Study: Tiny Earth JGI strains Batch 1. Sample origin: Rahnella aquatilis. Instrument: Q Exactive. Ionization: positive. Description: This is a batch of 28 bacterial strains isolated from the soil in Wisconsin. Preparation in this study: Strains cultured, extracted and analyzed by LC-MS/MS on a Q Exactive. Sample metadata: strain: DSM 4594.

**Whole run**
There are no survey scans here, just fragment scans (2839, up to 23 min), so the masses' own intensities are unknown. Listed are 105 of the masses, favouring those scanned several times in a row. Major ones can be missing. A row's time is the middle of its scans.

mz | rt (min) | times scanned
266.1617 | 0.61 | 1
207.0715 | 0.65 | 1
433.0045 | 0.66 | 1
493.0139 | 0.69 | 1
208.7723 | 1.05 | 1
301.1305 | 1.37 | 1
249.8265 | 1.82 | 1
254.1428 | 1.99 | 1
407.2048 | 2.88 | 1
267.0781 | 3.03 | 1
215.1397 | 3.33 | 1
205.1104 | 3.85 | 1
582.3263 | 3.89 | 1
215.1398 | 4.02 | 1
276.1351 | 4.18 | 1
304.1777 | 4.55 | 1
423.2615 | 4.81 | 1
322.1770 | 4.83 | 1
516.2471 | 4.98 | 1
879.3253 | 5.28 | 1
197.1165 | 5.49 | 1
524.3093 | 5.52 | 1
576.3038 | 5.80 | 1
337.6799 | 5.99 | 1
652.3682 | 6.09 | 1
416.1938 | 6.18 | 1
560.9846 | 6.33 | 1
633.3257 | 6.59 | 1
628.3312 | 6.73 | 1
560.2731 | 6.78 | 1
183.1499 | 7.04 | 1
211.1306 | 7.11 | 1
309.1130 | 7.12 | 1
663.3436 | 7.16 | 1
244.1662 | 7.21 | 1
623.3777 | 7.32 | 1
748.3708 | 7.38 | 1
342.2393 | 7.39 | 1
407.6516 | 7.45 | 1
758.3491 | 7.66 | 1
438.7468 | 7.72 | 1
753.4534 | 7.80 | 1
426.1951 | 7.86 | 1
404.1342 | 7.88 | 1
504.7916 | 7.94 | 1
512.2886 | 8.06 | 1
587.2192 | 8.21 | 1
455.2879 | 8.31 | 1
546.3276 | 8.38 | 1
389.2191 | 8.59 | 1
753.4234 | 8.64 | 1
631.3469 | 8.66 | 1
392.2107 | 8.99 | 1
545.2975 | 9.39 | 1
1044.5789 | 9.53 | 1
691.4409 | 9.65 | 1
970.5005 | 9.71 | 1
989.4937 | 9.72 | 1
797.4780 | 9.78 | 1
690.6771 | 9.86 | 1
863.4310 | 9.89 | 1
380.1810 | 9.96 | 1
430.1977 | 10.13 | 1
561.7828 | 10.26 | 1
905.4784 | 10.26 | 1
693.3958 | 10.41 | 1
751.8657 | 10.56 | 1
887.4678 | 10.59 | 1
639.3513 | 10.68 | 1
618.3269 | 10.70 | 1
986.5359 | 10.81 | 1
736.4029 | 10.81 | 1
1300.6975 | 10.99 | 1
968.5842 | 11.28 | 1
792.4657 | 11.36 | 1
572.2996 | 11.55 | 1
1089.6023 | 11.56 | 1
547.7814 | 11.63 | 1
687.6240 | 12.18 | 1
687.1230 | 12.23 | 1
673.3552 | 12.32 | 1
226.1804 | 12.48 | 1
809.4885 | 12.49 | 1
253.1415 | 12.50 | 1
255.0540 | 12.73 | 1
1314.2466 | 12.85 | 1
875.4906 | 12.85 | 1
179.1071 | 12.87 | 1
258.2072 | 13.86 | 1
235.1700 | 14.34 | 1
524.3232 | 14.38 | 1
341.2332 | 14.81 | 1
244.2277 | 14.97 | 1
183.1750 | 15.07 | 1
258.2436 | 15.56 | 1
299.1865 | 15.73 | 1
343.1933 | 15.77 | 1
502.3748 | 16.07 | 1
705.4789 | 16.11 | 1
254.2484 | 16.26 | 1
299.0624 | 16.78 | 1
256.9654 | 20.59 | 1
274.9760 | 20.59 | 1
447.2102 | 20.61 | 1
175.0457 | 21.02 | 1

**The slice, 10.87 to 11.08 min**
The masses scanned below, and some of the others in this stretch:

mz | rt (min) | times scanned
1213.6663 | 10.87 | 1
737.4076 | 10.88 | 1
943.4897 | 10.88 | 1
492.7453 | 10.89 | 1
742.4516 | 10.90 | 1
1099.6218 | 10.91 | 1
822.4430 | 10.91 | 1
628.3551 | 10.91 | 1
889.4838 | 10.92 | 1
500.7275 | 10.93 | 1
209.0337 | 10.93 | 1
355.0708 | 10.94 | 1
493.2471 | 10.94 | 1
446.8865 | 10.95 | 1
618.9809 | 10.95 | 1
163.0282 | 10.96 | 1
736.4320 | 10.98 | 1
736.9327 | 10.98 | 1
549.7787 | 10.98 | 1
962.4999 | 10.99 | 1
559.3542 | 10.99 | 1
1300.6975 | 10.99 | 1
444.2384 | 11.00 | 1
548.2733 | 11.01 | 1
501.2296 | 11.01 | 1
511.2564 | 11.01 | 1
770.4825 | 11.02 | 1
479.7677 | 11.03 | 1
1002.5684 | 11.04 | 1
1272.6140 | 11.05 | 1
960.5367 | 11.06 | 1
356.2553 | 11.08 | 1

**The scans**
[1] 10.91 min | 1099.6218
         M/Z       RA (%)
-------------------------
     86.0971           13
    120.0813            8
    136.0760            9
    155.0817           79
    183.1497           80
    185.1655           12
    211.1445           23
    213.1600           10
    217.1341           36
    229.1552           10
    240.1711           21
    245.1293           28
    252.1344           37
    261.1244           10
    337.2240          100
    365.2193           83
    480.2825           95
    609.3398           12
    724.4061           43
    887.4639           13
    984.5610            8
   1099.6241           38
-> Tentative composition C57H83N10O12+.
Annotated peaks: m/z 86.0971 C5H12N+ | m/z 120.0813 C8H10N+ | m/z 136.0760 C8H10NO+ | m/z 155.0817 C7H11N2O2+ | m/z 183.1497 C10H19N2O+ | m/z 185.1655 C10H21N2O+ | m/z 211.1445 C11H19N2O2+ | m/z 213.1600 C11H21N2O2+ | m/z 217.1341 C13H17N2O+ | m/z 229.1552 C11H21N2O3+ | m/z 240.1711 C12H22N3O2+ | m/z 245.1293 C14H17N2O2+ | m/z 252.1344 C12H18N3O3+ | m/z 261.1244 C14H17N2O3+ | m/z 1099.6241 C57H83N10O12+ precursor

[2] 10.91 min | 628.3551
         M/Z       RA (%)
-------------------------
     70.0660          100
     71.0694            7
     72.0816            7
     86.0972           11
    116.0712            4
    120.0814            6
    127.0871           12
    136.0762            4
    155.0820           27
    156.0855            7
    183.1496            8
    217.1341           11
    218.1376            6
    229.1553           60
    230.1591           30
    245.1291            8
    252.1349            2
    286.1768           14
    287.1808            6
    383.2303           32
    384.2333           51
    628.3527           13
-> [M+H]+ of C32H46N6O7; a weak lead is Isoleucine, L-prolyl-phenylalanyl-prolylglycyl-prolyl-, CCC(C)C(NC(=O)C1CCCN1C(=O)CNC(=O)C1CCCN1C(=O)C(Cc1ccccc1)NC(=O)C1CCCN1)C(=O)O or something close to it. Class: Polypeptides. What was isolated is the M+1 isotope of that ion.

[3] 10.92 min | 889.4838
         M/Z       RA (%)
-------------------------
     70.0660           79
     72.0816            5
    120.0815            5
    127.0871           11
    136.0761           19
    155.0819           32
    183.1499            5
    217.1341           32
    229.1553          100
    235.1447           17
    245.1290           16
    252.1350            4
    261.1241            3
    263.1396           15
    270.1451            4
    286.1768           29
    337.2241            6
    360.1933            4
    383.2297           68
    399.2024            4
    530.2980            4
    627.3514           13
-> [M+H]+ of C46H64N8O10; a weak lead is CCC(C)C(NC(=O)C1CCCN1C(=O)CNC(=O)C1CCCN1C(=O)C(Cc1ccccc1)NC(=O)C1CCCN1C(=O)C(Cc1ccc(O)cc1)NC(=O)C(N)C(C)C)C(=O)O or something close to it. Class: Carboxylic acids and derivatives.
Structure candidates for C46H64N8O10 [M+H]+, most likely first: 0.23 CCC(C)C(NC(=O)C1CCCN1C(=O)CNC(=O)C1CCCN1C(=O)C(Cc1ccccc1)NC(=O)C1CCCN1C(=O)C(Cc1ccc(O)cc1)NC(=O)C(N)C(C)C)C(=O)O | 0.03 CCC(C)C(NC(=O)C1CCCN1C(=O)CNC(=O)C1CCCN1C(=O)C(Cc1ccccc1)NC(=O)C1CCCN1C(=O)C(NC(=O)C(N)Cc1ccc(O)cc1)C(C)C)C(=O)O (in silico) | 0.74 something else
Annotated peaks: m/z 70.0660 C4H8N+ | m/z 72.0816 C4H10N+ | m/z 120.0815 C8H10N+ | m/z 127.0871 C6H11N2O+ | m/z 136.0761 C8H10NO+ | m/z 155.0819 C7H11N2O2+ | m/z 183.1499 C10H19N2O+ | m/z 217.1341 C13H17N2O+ | m/z 229.1553 C11H21N2O3+ | m/z 235.1447 C13H19N2O2+ | m/z 245.1290 C14H17N2O2+ | m/z 263.1396 C14H19N2O3+ | m/z 286.1768 C13H24N3O4+ | m/z 360.1933 C19H26N3O4+ | m/z 627.3514 C32H47N6O7+

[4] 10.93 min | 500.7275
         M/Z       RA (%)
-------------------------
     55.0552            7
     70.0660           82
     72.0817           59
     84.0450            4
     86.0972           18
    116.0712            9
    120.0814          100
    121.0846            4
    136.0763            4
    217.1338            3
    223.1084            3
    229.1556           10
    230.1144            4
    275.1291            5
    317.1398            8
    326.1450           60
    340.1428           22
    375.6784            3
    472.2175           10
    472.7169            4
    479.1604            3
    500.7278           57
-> Small ions: 120.0814 C8H10N+, 116.0712 C5H10NO2+, 86.0972 C5H12N+. Possible markers: 120.0814 (phenylalanine immonium), 86.0972 (leucine or isoleucine immonium).

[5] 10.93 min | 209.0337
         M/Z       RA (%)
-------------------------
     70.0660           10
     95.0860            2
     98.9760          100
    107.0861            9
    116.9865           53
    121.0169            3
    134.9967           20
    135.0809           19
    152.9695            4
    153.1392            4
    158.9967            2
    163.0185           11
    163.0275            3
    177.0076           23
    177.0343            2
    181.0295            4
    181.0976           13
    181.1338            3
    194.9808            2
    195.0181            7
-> Reads as calcium adduct ion (CaC6H12NO3Na+).

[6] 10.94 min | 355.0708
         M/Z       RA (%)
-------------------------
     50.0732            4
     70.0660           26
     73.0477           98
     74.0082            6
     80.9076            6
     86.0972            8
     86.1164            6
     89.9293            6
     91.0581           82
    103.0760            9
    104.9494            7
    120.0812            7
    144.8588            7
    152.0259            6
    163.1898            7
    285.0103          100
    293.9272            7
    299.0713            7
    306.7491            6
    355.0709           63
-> Likely siloxane background ion.

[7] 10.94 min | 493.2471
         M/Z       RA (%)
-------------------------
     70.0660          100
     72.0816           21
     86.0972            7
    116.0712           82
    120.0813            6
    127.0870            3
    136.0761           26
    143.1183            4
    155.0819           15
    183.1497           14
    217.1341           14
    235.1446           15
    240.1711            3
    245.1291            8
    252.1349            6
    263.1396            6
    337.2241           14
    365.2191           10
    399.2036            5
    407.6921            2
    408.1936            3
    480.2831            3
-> Tentative composition C27H33N4O5+. This ion alone may not settle the call.
Annotated peaks: m/z 70.0660 C4H8N+ | m/z 72.0816 C4H10N+ | m/z 86.0972 C5H12N+ | m/z 116.0712 C5H10NO2+ | m/z 120.0813 C8H10N+ | m/z 136.0761 C8H10NO+ | m/z 155.0819 C7H11N2O2+ | m/z 183.1497 C10H19N2O+ | m/z 217.1341 C13H17N2O+ | m/z 235.1446 C13H19N2O2+ | m/z 245.1291 C14H17N2O2+ | m/z 252.1349 C12H18N3O3+ | m/z 263.1396 C14H19N2O3+ | m/z 399.2036 C21H27N4O4+

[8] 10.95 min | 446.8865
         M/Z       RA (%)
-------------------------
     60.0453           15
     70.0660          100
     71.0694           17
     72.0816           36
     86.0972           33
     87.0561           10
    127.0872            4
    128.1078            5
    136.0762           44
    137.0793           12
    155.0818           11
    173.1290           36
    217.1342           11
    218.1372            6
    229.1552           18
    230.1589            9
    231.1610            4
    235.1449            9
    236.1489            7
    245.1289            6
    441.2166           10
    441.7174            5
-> Small ions: 173.1290 C8H17N2O2+, 155.0818 C7H11N2O2+, 136.0762 C8H10NO+, 87.0561 C3H7N2O+, 86.0972 C5H12N+. Possible markers: 136.0762 (tyrosine immonium), 86.0972 (leucine or isoleucine immonium).

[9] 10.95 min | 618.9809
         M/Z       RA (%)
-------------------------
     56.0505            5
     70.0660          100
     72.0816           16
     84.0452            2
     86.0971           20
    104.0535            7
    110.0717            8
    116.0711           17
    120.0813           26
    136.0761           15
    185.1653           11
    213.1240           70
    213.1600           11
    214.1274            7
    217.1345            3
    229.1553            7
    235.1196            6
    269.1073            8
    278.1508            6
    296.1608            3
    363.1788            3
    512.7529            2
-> Small ions: 136.0761 C8H10NO+, 120.0813 C8H10N+, 116.0711 C5H10NO2+, 110.0717 C5H8N3+, 86.0971 C5H12N+. Possible markers: 136.0761 (tyrosine immonium), 120.0813 (phenylalanine immonium), 86.0971 (leucine or isoleucine immonium).

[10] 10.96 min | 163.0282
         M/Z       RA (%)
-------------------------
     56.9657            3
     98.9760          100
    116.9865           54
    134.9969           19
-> Likely inorganic or metal-containing ion.

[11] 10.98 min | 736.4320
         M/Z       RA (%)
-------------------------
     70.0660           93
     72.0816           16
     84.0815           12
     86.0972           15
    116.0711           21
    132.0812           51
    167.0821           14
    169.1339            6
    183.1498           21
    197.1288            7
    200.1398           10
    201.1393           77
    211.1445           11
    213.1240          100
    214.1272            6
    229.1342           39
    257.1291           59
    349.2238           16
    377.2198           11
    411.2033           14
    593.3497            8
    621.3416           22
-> Small ions: 169.1339 C9H17N2O+, 167.0821 C8H11N2O2+, 132.0812 C9H10N+, 116.0711 C5H10NO2+, 86.0972 C5H12N+, 84.0815 C5H10N+. Possible markers: 86.0972 (leucine or isoleucine immonium).

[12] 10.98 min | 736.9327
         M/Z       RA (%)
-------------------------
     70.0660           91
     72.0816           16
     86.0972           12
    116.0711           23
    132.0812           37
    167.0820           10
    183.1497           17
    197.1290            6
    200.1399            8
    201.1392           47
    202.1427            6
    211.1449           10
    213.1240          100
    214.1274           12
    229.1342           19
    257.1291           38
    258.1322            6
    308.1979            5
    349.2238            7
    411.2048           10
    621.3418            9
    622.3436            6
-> Small ions: 167.0820 C8H11N2O2+, 132.0812 C9H10N+, 116.0711 C5H10NO2+, 86.0972 C5H12N+.

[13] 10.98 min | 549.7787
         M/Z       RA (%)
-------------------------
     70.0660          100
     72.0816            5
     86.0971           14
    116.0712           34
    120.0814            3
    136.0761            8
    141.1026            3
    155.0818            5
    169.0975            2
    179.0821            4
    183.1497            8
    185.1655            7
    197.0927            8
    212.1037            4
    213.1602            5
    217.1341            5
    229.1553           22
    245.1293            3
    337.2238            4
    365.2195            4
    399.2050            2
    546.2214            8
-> Small ions: 155.0818 C7H11N2O2+, 136.0761 C8H10NO+, 116.0712 C5H10NO2+, 86.0971 C5H12N+.

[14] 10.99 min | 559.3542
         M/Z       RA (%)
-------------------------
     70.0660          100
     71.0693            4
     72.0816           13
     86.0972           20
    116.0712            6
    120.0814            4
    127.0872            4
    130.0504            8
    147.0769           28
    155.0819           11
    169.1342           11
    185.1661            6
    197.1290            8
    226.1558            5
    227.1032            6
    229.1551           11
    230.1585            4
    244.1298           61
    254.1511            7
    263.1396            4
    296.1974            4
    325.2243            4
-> Small ions: 169.1342 C9H17N2O+, 155.0819 C7H11N2O2+, 147.0769 C5H11N2O3+, 130.0504 C5H8NO3+, 116.0712 C5H10NO2+, 86.0972 C5H12N+. Possible markers: 86.0972 (leucine or isoleucine immonium).

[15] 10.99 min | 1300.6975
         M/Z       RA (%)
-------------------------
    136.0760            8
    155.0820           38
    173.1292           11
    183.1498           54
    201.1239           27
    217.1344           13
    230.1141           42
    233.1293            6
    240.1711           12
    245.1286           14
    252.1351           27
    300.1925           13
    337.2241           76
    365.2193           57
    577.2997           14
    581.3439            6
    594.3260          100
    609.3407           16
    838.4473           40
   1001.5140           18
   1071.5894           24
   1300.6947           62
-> Tentative composition C64H94N13O16+.
Annotated peaks: m/z 136.0760 C8H10NO+ | m/z 155.0820 C7H11N2O2+ | m/z 173.1292 C8H17N2O2+ | m/z 183.1498 C10H19N2O+ | m/z 201.1239 C9H17N2O3+ | m/z 217.1344 C13H17N2O+ | m/z 230.1141 C9H16N3O4+ | m/z 233.1293 C13H17N2O2+ | m/z 240.1711 C12H22N3O2+ | m/z 245.1286 C14H17N2O2+ | m/z 252.1351 C12H18N3O3+ | m/z 300.1925 C14H26N3O4+ | m/z 1300.6947 C64H94N13O16+ precursor

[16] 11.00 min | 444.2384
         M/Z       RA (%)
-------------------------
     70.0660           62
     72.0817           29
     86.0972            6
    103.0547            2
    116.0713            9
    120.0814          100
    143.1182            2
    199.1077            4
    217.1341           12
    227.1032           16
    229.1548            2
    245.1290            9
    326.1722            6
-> Small ions: 120.0814 C8H10N+, 116.0713 C5H10NO2+, 86.0972 C5H12N+. Possible markers: 120.0814 (phenylalanine immonium).

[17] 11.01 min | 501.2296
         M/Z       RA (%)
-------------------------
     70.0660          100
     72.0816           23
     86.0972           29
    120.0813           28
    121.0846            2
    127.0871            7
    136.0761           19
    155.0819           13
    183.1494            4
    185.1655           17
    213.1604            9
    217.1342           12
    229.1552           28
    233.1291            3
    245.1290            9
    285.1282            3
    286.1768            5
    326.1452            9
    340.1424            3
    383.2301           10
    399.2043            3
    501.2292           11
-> Small ions: 155.0819 C7H11N2O2+, 136.0761 C8H10NO+, 127.0871 C6H11N2O+, 120.0813 C8H10N+, 86.0972 C5H12N+. Possible markers: 136.0761 (tyrosine immonium), 120.0813 (phenylalanine immonium), 86.0972 (leucine or isoleucine immonium).

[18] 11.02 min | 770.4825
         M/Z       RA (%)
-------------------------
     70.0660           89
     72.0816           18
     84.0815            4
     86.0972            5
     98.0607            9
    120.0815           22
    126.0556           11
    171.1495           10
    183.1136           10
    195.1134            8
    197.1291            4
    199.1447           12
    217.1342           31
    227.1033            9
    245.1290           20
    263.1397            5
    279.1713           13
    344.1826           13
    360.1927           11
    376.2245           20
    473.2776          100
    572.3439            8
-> Ion C40H64N7O8+, likely [M+H]+ of C40H63N7O8; structure open. Class: Polypeptides.
Structure candidates for C40H63N7O8 [M+H]+, most likely first: 0.13 CC(C)CC(NC(=O)C(Cc1ccccc1)NC(=O)C1CCCN1C(=O)C1CCCN1C(=O)C(NC(=O)C(NC(=O)C(N)C(C)C)C(C)C)C(C)C)C(=O)O (in silico) | 0.03 CCC(C)C(NC(=O)C(Cc1ccccc1)NC(=O)C1CCCN1C(=O)C1CCCN1C(=O)C(NC(=O)C(NC(=O)C(N)C(C)C)C(C)C)C(C)C)C(=O)O (in silico) | 0.84 something else
Annotated peaks: m/z 70.0660 C4H8N+ | m/z 72.0816 C4H10N+ | m/z 86.0972 C5H12N+ | m/z 98.0607 C5H8NO+ | m/z 120.0815 C8H10N+ | m/z 126.0556 C6H8NO2+ | m/z 171.1495 C9H19N2O+ | m/z 183.1136 C9H15N2O2+ | m/z 195.1134 C10H15N2O2+ | m/z 199.1447 C10H19N2O2+ | m/z 217.1342 C13H17N2O+ | m/z 227.1033 C10H15N2O4+ | m/z 245.1290 C14H17N2O2+ | m/z 263.1397 C14H19N2O3+ | m/z 279.1713 C15H23N2O3+ | m/z 344.1826 C15H26N3O6+ | m/z 360.1927 C19H26N3O4+ | m/z 376.2245 C20H30N3O4+ | m/z 473.2776 C25H37N4O5+ | m/z 572.3439 C25H46N7O8+

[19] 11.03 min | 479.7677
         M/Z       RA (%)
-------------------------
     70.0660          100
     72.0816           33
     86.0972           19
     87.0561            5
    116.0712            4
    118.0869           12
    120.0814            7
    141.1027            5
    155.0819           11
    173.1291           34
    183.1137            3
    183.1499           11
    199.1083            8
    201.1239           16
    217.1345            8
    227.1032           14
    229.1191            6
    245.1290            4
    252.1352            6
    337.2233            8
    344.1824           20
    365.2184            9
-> Small ions: 173.1291 C8H17N2O2+, 155.0819 C7H11N2O2+, 120.0814 C8H10N+, 118.0869 C5H12NO2+.

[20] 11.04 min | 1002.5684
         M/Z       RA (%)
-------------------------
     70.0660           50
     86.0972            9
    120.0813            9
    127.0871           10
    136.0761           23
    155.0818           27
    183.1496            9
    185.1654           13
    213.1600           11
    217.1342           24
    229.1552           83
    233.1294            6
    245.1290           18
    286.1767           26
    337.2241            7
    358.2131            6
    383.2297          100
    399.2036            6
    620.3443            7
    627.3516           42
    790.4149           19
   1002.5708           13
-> Ion C52H76N9O11+, likely [M+H]+ of C52H75N9O11; structure open.
Annotated peaks: m/z 70.0660 C4H8N+ | m/z 86.0972 C5H12N+ | m/z 120.0813 C8H10N+ | m/z 127.0871 C6H11N2O+ | m/z 136.0761 C8H10NO+ | m/z 155.0818 C7H11N2O2+ | m/z 183.1496 C10H19N2O+ | m/z 185.1654 C10H21N2O+ | m/z 213.1600 C11H21N2O2+ | m/z 217.1342 C13H17N2O+ | m/z 229.1552 C11H21N2O3+ | m/z 233.1294 C13H17N2O2+ | m/z 245.1290 C14H17N2O2+ | m/z 286.1767 C13H24N3O4+ | m/z 358.2131 C20H28N3O3+ | m/z 790.4149 C41H56N7O9+ | m/z 1002.5708 C52H76N9O11+ precursor

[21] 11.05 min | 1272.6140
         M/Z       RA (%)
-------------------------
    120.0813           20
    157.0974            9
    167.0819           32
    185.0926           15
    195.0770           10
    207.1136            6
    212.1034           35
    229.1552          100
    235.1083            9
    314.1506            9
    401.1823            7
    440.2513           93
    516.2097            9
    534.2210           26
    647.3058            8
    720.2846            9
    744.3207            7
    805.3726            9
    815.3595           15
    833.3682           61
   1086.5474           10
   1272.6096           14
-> Small ions: 167.0819 C8H11N2O2+, 157.0974 C7H13N2O2+, 120.0813 C8H10N+. Possible markers: 120.0813 (phenylalanine immonium).

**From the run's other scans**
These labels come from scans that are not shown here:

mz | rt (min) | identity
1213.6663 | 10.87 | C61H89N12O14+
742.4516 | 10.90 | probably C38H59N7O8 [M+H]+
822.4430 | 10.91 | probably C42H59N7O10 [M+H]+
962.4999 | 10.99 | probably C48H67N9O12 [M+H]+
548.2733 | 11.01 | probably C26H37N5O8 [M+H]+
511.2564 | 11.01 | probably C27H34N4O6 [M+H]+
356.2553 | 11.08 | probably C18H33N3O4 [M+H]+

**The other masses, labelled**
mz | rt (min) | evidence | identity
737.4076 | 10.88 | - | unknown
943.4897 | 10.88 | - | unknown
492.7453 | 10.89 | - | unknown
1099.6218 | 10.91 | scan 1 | tentatively C57H83N10O12+
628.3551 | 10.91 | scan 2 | perhaps an isotope peak of C32H47N6O7+
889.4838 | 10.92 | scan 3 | tentatively CCC(C)C(NC(=O)C1CCCN1C(=O)CNC(=O)C1CCCN1C(=O)C(Cc1ccccc1)NC(=O)C1CCCN1C(=O)C(Cc1ccc(O)cc1)NC(=O)C(N)C(C)C)C(=O)O or an isomer, C46H64N8O10 [M+H]+
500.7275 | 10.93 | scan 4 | unknown
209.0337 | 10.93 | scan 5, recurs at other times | probably a calcium adduct ion (perhaps background, or a peak's tail)
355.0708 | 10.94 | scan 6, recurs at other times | probably a siloxane background ion (perhaps background, or a peak's tail)
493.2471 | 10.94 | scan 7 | tentatively C27H33N4O5+
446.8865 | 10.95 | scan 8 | unknown
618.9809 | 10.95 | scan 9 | unknown
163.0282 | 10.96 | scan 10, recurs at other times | probably an inorganic or metal-containing ion (perhaps background, or a peak's tail)
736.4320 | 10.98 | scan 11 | unknown
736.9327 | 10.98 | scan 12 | unknown
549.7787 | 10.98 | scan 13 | unknown
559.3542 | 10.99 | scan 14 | unknown
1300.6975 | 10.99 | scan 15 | tentatively C64H94N13O16+
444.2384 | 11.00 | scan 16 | unknown
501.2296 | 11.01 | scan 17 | unknown
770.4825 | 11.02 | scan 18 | probably C40H63N7O8 [M+H]+
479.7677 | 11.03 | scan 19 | unknown
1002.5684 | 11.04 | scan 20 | probably C52H75N9O11 [M+H]+
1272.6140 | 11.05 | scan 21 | unknown
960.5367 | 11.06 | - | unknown